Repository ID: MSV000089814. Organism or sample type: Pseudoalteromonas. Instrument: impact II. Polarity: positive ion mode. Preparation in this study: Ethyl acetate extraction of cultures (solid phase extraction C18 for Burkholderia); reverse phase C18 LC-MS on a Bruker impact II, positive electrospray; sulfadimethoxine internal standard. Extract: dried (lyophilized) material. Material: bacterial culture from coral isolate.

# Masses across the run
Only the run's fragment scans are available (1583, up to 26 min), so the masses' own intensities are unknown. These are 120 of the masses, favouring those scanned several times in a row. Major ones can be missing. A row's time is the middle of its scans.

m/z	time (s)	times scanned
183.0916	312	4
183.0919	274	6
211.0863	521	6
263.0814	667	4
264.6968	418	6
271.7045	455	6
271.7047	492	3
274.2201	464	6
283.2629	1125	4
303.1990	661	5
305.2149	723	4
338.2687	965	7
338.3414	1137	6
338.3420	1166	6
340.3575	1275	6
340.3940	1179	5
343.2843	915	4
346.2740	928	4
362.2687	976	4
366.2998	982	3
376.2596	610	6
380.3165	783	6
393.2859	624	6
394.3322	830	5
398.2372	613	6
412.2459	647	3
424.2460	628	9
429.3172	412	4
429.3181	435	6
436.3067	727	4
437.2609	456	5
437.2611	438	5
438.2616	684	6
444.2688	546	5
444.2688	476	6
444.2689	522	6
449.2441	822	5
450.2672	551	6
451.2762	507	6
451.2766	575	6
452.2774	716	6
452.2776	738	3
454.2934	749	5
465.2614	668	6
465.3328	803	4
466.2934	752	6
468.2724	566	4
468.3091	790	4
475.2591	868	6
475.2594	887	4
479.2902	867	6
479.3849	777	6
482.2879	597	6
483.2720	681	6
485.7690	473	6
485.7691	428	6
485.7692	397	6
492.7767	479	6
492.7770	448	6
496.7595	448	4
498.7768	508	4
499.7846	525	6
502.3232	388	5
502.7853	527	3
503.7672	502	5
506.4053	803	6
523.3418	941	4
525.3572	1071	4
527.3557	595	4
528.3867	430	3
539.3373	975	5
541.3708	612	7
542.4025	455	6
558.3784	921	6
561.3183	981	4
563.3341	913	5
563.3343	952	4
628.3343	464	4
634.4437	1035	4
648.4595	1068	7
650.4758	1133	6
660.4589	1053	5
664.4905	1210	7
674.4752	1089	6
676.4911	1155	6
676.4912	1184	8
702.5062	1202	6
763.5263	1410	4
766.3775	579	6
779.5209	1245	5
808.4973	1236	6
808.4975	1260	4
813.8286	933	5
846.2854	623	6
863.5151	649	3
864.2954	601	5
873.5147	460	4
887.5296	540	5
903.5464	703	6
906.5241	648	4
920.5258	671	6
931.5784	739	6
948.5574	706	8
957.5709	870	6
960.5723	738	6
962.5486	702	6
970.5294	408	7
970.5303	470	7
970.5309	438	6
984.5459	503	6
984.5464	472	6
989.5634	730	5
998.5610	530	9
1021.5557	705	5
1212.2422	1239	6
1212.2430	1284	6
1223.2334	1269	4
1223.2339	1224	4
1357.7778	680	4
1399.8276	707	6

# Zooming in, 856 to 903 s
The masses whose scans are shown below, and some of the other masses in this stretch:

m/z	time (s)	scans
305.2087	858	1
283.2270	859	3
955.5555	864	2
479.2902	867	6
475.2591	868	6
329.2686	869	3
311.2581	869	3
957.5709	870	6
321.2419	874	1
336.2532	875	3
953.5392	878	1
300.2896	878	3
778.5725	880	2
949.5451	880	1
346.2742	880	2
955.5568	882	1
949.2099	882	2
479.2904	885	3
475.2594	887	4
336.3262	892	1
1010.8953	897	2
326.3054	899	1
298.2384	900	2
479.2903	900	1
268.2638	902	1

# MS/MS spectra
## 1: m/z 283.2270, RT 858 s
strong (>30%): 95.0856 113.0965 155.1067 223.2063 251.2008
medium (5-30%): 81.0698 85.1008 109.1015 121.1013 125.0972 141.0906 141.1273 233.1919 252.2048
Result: Tentatively the lipid FA 16:2;O methyl ester (C17H30O3, [M+H]+).
Assigned peaks:
- 251.2008: C16H27O2+ (CH4O lost)
- 223.2063: C15H27O+ (C2H4O2 lost)
- 155.1067: C9H15O2+ (C8H16O lost)
- 141.1273: C9H17O+ (C8H14O2 lost)
- 141.0906: C8H13O2+ (C9H18O lost)
- 121.1013: C9H13+ (C8H18O3 lost)
- 113.0965: C7H13O+ (C10H18O2 lost)
- 109.1015: C8H13+ (C9H18O3 lost)
- 95.0856: C7H11+ (C10H20O3 lost)
- 85.1008: C6H13+ (C11H18O3 lost)
- 81.0698: C6H9+

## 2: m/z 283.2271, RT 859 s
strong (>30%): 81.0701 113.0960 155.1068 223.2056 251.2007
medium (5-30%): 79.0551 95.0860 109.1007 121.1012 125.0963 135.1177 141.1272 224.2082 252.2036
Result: Tentatively the lipid FA 16:2;O methyl ester (C17H30O3, [M+H]+).
Assigned peaks:
- 251.2007: C16H27O2+ (CH4O lost)
- 223.2056: C15H27O+ (C2H4O2 lost)
- 155.1068: C9H15O2+ (C8H16O lost)
- 141.1272: C9H17O+ (C8H14O2 lost)
- 135.1177: C10H15+ (C7H16O3 lost)
- 125.0963: C8H13O+ (C9H18O2 lost)
- 121.1012: C9H13+ (C8H18O3 lost)
- 113.0960: C7H13O+ (C10H18O2 lost)
- 109.1007: C8H13+ (C9H18O3 lost)
- 95.0860: C7H11+ (C10H20O3 lost)
- 81.0701: C6H9+
- 79.0551: C6H7+

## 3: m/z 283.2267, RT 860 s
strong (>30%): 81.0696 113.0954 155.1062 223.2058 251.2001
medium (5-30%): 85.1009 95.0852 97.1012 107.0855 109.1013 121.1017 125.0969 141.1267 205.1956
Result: Tentatively the lipid FA 16:2;O methyl ester (C17H30O3, [M+H]+).
Assigned peaks:
- 251.2001: C16H27O2+ (CH4O lost)
- 223.2058: C15H27O+ (C2H4O2 lost)
- 205.1956: C15H25+ (C2H6O3 lost)
- 155.1062: C9H15O2+ (C8H16O lost)
- 141.1267: C9H17O+ (C8H14O2 lost)
- 125.0969: C8H13O+ (C9H18O2 lost)
- 121.1017: C9H13+ (C8H18O3 lost)
- 113.0954: C7H13O+ (C10H18O2 lost)
- 109.1013: C8H13+ (C9H18O3 lost)
- 107.0855: C8H11+ (C9H20O3 lost)
- 97.1012: C7H13+ (C10H18O3 lost)
- 95.0852: C7H11+ (C10H20O3 lost)
- 85.1009: C6H13+ (C11H18O3 lost)
- 81.0696: C6H9+

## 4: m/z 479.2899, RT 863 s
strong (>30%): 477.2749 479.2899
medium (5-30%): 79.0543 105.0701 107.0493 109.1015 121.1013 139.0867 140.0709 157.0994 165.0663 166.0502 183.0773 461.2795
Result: Likely formula C29H38N2O4 ([M+H]+, ion C29H39N2O4+).
Assigned peaks:
- 479.2899: C29H39N2O4+ (precursor)
- 461.2795: C29H37N2O3+ (H2O lost)
- 183.0773: C8H11N2O3+
- 166.0502: C8H8NO3+
- 165.0663: C8H9N2O2+
- 140.0709: C7H10NO2+
- 139.0867: C7H11N2O+
- 121.1013: C9H13+
- 109.1015: C8H13+
- 107.0493: C7H7O+
- 105.0701: C8H9+
- 79.0543: C6H7+
Possible structures for C29H38N2O4 [M+H]+ (probability):
- Ikarugamycin, CCC1C(C)CC2C1C=CC1C3CC=CC(=O)NCCCC4NC(=O)C(=C(O)C=CC3CC12)C4=O (0.46)
- pactamide C, CCC1CC2CC3C=CC=CC(=O)NCCCC4NC(=O)C(=C4O)C(=O)C=CC=CCC3C2C1C (0.09)
- none of these (0.45)

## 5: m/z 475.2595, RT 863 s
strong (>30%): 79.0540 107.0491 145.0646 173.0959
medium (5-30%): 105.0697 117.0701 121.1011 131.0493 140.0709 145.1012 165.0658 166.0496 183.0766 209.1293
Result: Fragments with one fitting formula: 145.1012 C11H13+, 140.0709 C7H10NO2+, 121.1011 C9H13+, 117.0701 C9H9+, 107.0491 C7H7O+, 105.0697 C8H9+, 79.0540 C6H7+. Candidate ion formulas, none certain: C29H35N2O4+ 0.24. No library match.

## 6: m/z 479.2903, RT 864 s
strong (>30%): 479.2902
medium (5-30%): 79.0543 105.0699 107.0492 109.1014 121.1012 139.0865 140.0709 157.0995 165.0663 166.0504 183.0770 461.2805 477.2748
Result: Likely formula C29H38N2O4 ([M+H]+, ion C29H39N2O4+).
Assigned peaks:
- 479.2902: C29H39N2O4+ (precursor)
- 461.2805: C29H37N2O3+ (H2O lost)
- 183.0770: C8H11N2O3+
- 166.0504: C8H8NO3+
- 165.0663: C8H9N2O2+
- 140.0709: C7H10NO2+
- 139.0865: C7H11N2O+
- 121.1012: C9H13+
- 109.1014: C8H13+
- 107.0492: C7H7O+
- 105.0699: C8H9+
- 79.0543: C6H7+
Possible structures for C29H38N2O4 [M+H]+ (probability):
- Ikarugamycin, CCC1C(C)CC2C1C=CC1C3CC=CC(=O)NCCCC4NC(=O)C(=C(O)C=CC3CC12)C4=O (0.46)
- pactamide C, CCC1CC2CC3C=CC=CC(=O)NCCCC4NC(=O)C(=C4O)C(=O)C=CC=CCC3C2C1C (0.09)
- none of these (0.45)

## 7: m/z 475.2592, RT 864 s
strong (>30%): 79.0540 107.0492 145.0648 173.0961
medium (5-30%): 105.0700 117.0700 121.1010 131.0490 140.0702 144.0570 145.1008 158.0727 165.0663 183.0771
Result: Candidate ion formulas, none certain: C29H35N2O4+ 0.61. Assuming C29H35N2O4+: fragments: 183.0771 C8H11N2O3+, 173.0961 C12H13O+, 165.0663 C8H9N2O2+, 145.1008 C11H13+, 145.0648 C10H9O+, 140.0702 C7H10NO2+, 131.0490 C9H7O+, 121.1010 C9H13+, 117.0700 C9H9+, 107.0492 C7H7O+, 105.0700 C8H9+, 79.0540 C6H7+. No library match.

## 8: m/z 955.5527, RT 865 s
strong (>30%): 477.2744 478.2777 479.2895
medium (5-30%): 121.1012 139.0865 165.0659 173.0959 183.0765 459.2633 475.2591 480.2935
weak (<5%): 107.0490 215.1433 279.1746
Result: Fragments with one fitting formula: 139.0865 C7H11N2O+, 121.1012 C9H13+. Formula: undetermined. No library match.

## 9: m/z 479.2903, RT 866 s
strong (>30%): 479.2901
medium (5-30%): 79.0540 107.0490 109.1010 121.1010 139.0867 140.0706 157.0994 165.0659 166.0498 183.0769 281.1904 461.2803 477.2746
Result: Likely formula C29H38N2O4 ([M+H]+, ion C29H39N2O4+).
Assigned peaks:
- 479.2901: C29H39N2O4+ (precursor)
- 461.2803: C29H37N2O3+ (H2O lost)
- 281.1904: C20H25O+ (C9H14N2O3 lost)
- 183.0769: C8H11N2O3+
- 166.0498: C8H8NO3+
- 165.0659: C8H9N2O2+
- 140.0706: C7H10NO2+
- 139.0867: C7H11N2O+
- 121.1010: C9H13+
- 109.1010: C8H13+
- 107.0490: C7H7O+
- 79.0540: C6H7+
Possible structures for C29H38N2O4 [M+H]+ (probability):
- Ikarugamycin, CCC1C(C)CC2C1C=CC1C3CC=CC(=O)NCCCC4NC(=O)C(=C(O)C=CC3CC12)C4=O (0.46)
- pactamide C, CCC1CC2CC3C=CC=CC(=O)NCCCC4NC(=O)C(=C4O)C(=O)C=CC=CCC3C2C1C (0.09)
- none of these (0.45)

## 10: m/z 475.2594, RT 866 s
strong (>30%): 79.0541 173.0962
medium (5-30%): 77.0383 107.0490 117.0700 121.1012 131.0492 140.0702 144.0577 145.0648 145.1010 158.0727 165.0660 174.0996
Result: Fragments with one fitting formula: 145.1010 C11H13+, 121.1012 C9H13+, 117.0700 C9H9+, 107.0490 C7H7O+, 79.0541 C6H7+, 77.0383 C6H5+. Candidate ion formulas, none certain: C29H35N2O4+ 0.45. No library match.

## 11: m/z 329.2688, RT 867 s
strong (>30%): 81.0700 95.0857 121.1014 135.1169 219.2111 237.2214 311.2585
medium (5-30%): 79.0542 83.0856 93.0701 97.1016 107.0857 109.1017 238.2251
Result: Probably MG 16:1, C19H36O4, as [M+H]+.
Assigned peaks:
- 311.2585: C19H35O3+ (H2O lost)
- 237.2214: C16H29O+ (C3H8O3 lost)
- 219.2111: C16H27+
- 135.1169: C10H15+
- 121.1014: C9H13+
- 109.1017: C8H13+
- 107.0857: C8H11+
- 97.1016: C7H13+
- 95.0857: C7H11+
- 93.0701: C7H9+
- 83.0856: C6H11+
- 81.0700: C6H9+
- 79.0542: C6H7+

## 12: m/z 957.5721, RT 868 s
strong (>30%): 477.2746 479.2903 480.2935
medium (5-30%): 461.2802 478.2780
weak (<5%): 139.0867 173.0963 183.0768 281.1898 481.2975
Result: Elutes with scan 4, and together they fit one molecule, C29H38N2O4, as [M+H]+ there and [2M+H]+ here. So this ion is probably C58H77N4O8+.
Assigned peaks:
- 479.2903: C29H39N2O4+
- 477.2746: C29H37N2O4+
- 461.2802: C29H37N2O3+
- 183.0768: C8H11N2O3+
- 173.0963: C12H13O+
- 139.0867: C7H11N2O+

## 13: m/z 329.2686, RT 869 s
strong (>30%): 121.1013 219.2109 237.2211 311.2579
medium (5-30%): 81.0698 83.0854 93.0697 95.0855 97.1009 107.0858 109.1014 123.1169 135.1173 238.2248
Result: Probably MG 16:1, C19H36O4, as [M+H]+.
Assigned peaks:
- 311.2579: C19H35O3+ (H2O lost)
- 237.2211: C16H29O+ (C3H8O3 lost)
- 219.2109: C16H27+
- 135.1173: C10H15+
- 123.1169: C9H15+
- 121.1013: C9H13+
- 109.1014: C8H13+
- 107.0858: C8H11+
- 97.1009: C7H13+
- 95.0855: C7H11+
- 93.0697: C7H9+
- 83.0854: C6H11+
- 81.0698: C6H9+

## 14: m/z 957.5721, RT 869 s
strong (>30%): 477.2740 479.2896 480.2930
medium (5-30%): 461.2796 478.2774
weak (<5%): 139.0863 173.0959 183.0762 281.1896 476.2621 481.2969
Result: Elutes with scan 4, and the two masses fit one molecule, C29H38N2O4, as [M+H]+ there and [2M+H]+ here. That would make the ion C58H77N4O8+.
Assigned peaks:
- 479.2896: C29H39N2O4+
- 477.2740: C29H37N2O4+
- 461.2796: C29H37N2O3+
- 173.0959: C12H13O+

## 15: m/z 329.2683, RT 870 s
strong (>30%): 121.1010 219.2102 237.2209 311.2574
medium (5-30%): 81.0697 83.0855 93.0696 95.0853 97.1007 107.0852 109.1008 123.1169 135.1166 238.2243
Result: Probably MG 16:1, C19H36O4, as [M+H]+.
Assigned peaks:
- 311.2574: C19H35O3+ (H2O lost)
- 237.2209: C16H29O+ (C3H8O3 lost)
- 219.2102: C16H27+
- 135.1166: C10H15+
- 123.1169: C9H15+
- 121.1010: C9H13+
- 109.1008: C8H13+
- 107.0852: C8H11+
- 97.1007: C7H13+
- 95.0853: C7H11+
- 93.0696: C7H9+
- 83.0855: C6H11+
- 81.0697: C6H9+

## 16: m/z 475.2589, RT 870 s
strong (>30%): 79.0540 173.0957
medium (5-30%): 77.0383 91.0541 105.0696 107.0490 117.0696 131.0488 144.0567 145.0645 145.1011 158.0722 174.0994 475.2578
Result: Candidate ion formulas, none certain: C29H35N2O4+ 0.62. The first would be C29H34N2O4 as [M+H]+. Assuming C29H35N2O4+: assigned product ions: 173.0957 C12H13O+, 145.1011 C11H13+, 145.0645 C10H9O+, 131.0488 C9H7O+, 117.0696 C9H9+, 107.0490 C7H7O+, 105.0696 C8H9+, 91.0541 C7H7+, 79.0540 C6H7+, 77.0383 C6H5+. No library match.

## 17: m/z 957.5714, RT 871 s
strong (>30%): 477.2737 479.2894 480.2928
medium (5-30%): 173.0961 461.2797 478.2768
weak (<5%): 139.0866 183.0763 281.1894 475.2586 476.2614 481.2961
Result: Appears at about the same time as scan 4, and together they fit one molecule, C29H38N2O4, as [M+H]+ there and [2M+H]+ here. So this ion is probably C58H77N4O8+.
Assigned peaks:
- 479.2894: C29H39N2O4+
- 477.2737: C29H37N2O4+
- 461.2797: C29H37N2O3+
- 173.0961: C12H13O+

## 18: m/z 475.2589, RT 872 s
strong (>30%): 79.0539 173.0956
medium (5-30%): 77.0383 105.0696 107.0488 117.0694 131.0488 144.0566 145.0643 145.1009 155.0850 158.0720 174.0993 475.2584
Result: Candidate ion formulas, none certain: C29H35N2O4+ 0.64. Assuming C29H35N2O4+: fragments: 173.0956 C12H13O+, 155.0850 C12H11+, 145.1009 C11H13+, 145.0643 C10H9O+, 131.0488 C9H7O+, 117.0694 C9H9+, 107.0488 C7H7O+, 105.0696 C8H9+, 79.0539 C6H7+, 77.0383 C6H5+. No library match.

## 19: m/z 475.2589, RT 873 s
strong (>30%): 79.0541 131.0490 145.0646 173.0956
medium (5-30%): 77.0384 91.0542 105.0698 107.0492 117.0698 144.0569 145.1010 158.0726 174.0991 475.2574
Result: Candidate ion formulas, none certain: C29H35N2O4+ 0.63. Assuming C29H35N2O4+: assigned ions: 173.0956 C12H13O+, 145.1010 C11H13+, 145.0646 C10H9O+, 131.0490 C9H7O+, 117.0698 C9H9+, 107.0492 C7H7O+, 105.0698 C8H9+, 91.0542 C7H7+, 79.0541 C6H7+, 77.0384 C6H5+. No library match.

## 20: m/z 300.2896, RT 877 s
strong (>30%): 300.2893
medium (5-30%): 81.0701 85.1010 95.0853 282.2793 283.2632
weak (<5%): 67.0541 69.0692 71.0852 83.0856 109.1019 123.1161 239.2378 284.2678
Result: [M+H]+ of C18H37NO2; probably Palmitoylethanolamide, CCCCCCCCCCCCCCCC(=O)NCCO or a near isomer. Class: Organonitrogen compounds.
Assigned peaks:
- 300.2893: C18H38NO2+ (precursor)
- 283.2632: C18H35O2+ (NH3 lost)
- 282.2793: C18H36NO+ (H2O lost)
- 239.2378: C16H31O+ (C2H7NO lost)
- 123.1161: C9H15+
- 109.1019: C8H13+
- 95.0853: C7H11+
- 85.1010: C6H13+
- 83.0856: C6H11+
- 81.0701: C6H9+
- 71.0852: C5H11+
- 69.0692: C5H9+
- 67.0541: C5H7+

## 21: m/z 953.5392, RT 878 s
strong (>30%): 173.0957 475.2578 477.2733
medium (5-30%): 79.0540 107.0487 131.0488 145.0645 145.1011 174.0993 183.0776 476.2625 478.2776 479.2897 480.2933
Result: Possibly a dimer of the ion at 477.2733. Fragments with one fitting formula: 145.1011 C11H13+, 79.0540 C6H7+. Formula: undetermined. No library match.

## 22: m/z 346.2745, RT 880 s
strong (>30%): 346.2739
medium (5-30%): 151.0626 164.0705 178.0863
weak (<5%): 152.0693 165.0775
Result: Likely formula C22H35NO2 ([M+H]+, ion C22H36NO2+).
Assigned peaks:
- 346.2739: C22H36NO2+ (precursor)
- 178.0863: C10H12NO2+ (C12H24 lost)
- 165.0775: C9H11NO2+•
- 164.0705: C9H10NO2+ (C13H26 lost)
- 151.0626: C8H9NO2+•

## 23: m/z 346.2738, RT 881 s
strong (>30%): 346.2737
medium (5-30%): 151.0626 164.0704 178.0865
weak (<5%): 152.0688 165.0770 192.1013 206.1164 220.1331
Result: Likely formula C22H35NO2 ([M+H]+, ion C22H36NO2+).
Assigned peaks:
- 346.2737: C22H36NO2+ (precursor)
- 220.1331: C13H18NO2+ (C9H18 lost)
- 192.1013: C11H14NO2+ (C11H22 lost)
- 178.0865: C10H12NO2+ (C12H24 lost)
- 164.0704: C9H10NO2+ (C13H26 lost)
- 151.0626: C8H9NO2+•

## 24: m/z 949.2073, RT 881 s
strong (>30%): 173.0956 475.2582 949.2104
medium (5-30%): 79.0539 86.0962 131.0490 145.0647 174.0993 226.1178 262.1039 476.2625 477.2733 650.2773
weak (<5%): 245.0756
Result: Fragments with one fitting formula: 86.0962 C5H12N+, 79.0539 C6H7+. Formula: undetermined. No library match.

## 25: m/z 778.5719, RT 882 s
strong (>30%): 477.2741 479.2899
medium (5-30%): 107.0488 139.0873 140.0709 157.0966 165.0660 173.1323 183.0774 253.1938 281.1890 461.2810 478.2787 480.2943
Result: Fragments with one fitting formula: 173.1323 C13H17+, 140.0709 C7H10NO2+, 107.0488 C7H7O+. Formula: undetermined. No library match.

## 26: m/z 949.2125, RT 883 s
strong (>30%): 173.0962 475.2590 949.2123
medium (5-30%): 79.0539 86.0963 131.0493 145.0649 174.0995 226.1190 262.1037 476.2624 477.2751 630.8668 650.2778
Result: Fragments with one fitting formula: 86.0963 C5H12N+, 79.0539 C6H7+. Formula: undetermined. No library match.

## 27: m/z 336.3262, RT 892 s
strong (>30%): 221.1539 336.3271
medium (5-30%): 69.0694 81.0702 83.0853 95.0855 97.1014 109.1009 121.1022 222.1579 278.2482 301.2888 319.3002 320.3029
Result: Best ion formula, uncertain: C22H42NO+. The call may need more than this one scan.
Assigned peaks:
- 336.3271: C22H42NO+ (precursor)
- 319.3002: C22H39O+ (NH3 lost)
- 301.2888: C22H37+ (H2O + NH3 lost)
- 278.2482: C18H32NO+ (C4H10 lost)
- 109.1009: C8H13+
- 97.1014: C7H13+
- 95.0855: C7H11+
- 83.0853: C6H11+
- 81.0702: C6H9+
- 69.0694: C5H9+

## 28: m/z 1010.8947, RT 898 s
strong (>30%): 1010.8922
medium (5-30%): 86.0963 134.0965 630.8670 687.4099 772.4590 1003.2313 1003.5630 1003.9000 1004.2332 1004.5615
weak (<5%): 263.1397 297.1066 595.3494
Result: Fragments with one fitting formula: 134.0965 C9H12N+, 86.0963 C5H12N+. Often a marker: 86.0963 (leucine or isoleucine immonium); isomers are possible. Formula: undetermined. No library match.

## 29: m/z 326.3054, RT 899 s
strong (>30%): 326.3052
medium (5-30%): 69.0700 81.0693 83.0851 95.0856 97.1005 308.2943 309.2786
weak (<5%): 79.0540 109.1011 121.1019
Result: Tentatively the lipid NAE 18:1 (C20H39NO2, [M+H]+).
Assigned peaks:
- 326.3052: C20H40NO2+ (precursor)
- 309.2786: C20H37O2+ (NH3 lost)
- 308.2943: C20H38NO+ (H2O lost)
- 121.1019: C9H13+
- 109.1011: C8H13+
- 97.1005: C7H13+
- 95.0856: C7H11+
- 83.0851: C6H11+
- 81.0693: C6H9+
- 79.0540: C6H7+
- 69.0700: C5H9+

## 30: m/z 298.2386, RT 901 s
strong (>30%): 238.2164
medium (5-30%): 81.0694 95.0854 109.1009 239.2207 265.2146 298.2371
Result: Fragments with one fitting formula: 109.1009 C8H13+, 95.0854 C7H11+, 81.0694 C6H9+. Candidate ion formulas, none certain: C17H32NO3+ 0.35. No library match.

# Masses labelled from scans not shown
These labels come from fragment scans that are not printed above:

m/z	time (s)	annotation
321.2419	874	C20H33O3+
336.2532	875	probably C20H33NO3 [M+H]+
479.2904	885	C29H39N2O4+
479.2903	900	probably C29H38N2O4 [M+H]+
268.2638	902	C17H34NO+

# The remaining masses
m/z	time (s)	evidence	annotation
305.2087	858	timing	probably [M+Na]+ of the molecule that gives 283.2270 (tentatively FA 16:2;O methyl ester)
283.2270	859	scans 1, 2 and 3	tentatively FA 16:2;O methyl ester, C17H30O3 [M+H]+
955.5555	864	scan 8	unknown
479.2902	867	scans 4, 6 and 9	probably C29H38N2O4 [M+H]+
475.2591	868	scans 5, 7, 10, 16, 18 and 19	unknown
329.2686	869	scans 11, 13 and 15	likely MG 16:1, C19H36O4 [M+H]+
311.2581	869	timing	probably [M+H-H2O]+ of the molecule that gives 329.2686 (likely MG 16:1)
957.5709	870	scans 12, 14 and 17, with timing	probably [2M+H]+ of the molecule that gives 479.2902 (C29H38N2O4)
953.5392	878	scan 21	unknown
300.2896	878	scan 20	likely Palmitoylethanolamide or an isomer, C18H37NO2 [M+H]+
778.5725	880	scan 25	unknown
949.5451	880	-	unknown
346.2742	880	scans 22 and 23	probably C22H35NO2 [M+H]+
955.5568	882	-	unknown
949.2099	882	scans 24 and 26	unknown
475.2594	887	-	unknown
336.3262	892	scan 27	tentatively C22H42NO+
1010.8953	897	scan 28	unknown
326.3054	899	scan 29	tentatively NAE 18:1, C20H39NO2 [M+H]+
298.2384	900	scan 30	unknown

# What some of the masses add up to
- At 859 s, 2 masses probably come from one molecule, tentatively FA 16:2;O methyl ester (C17H30O3): 283.2270 [M+H]+ and 305.2087 [M+Na]+.
- At 867 s, 2 masses probably come from one molecule, C29H38N2O4: 479.2902 [M+H]+ and 957.5709 [2M+H]+.
- At 869 s, 2 masses probably come from one molecule, likely MG 16:1 (C19H36O4): 329.2686 [M+H]+ and 311.2581 [M+H-H2O]+.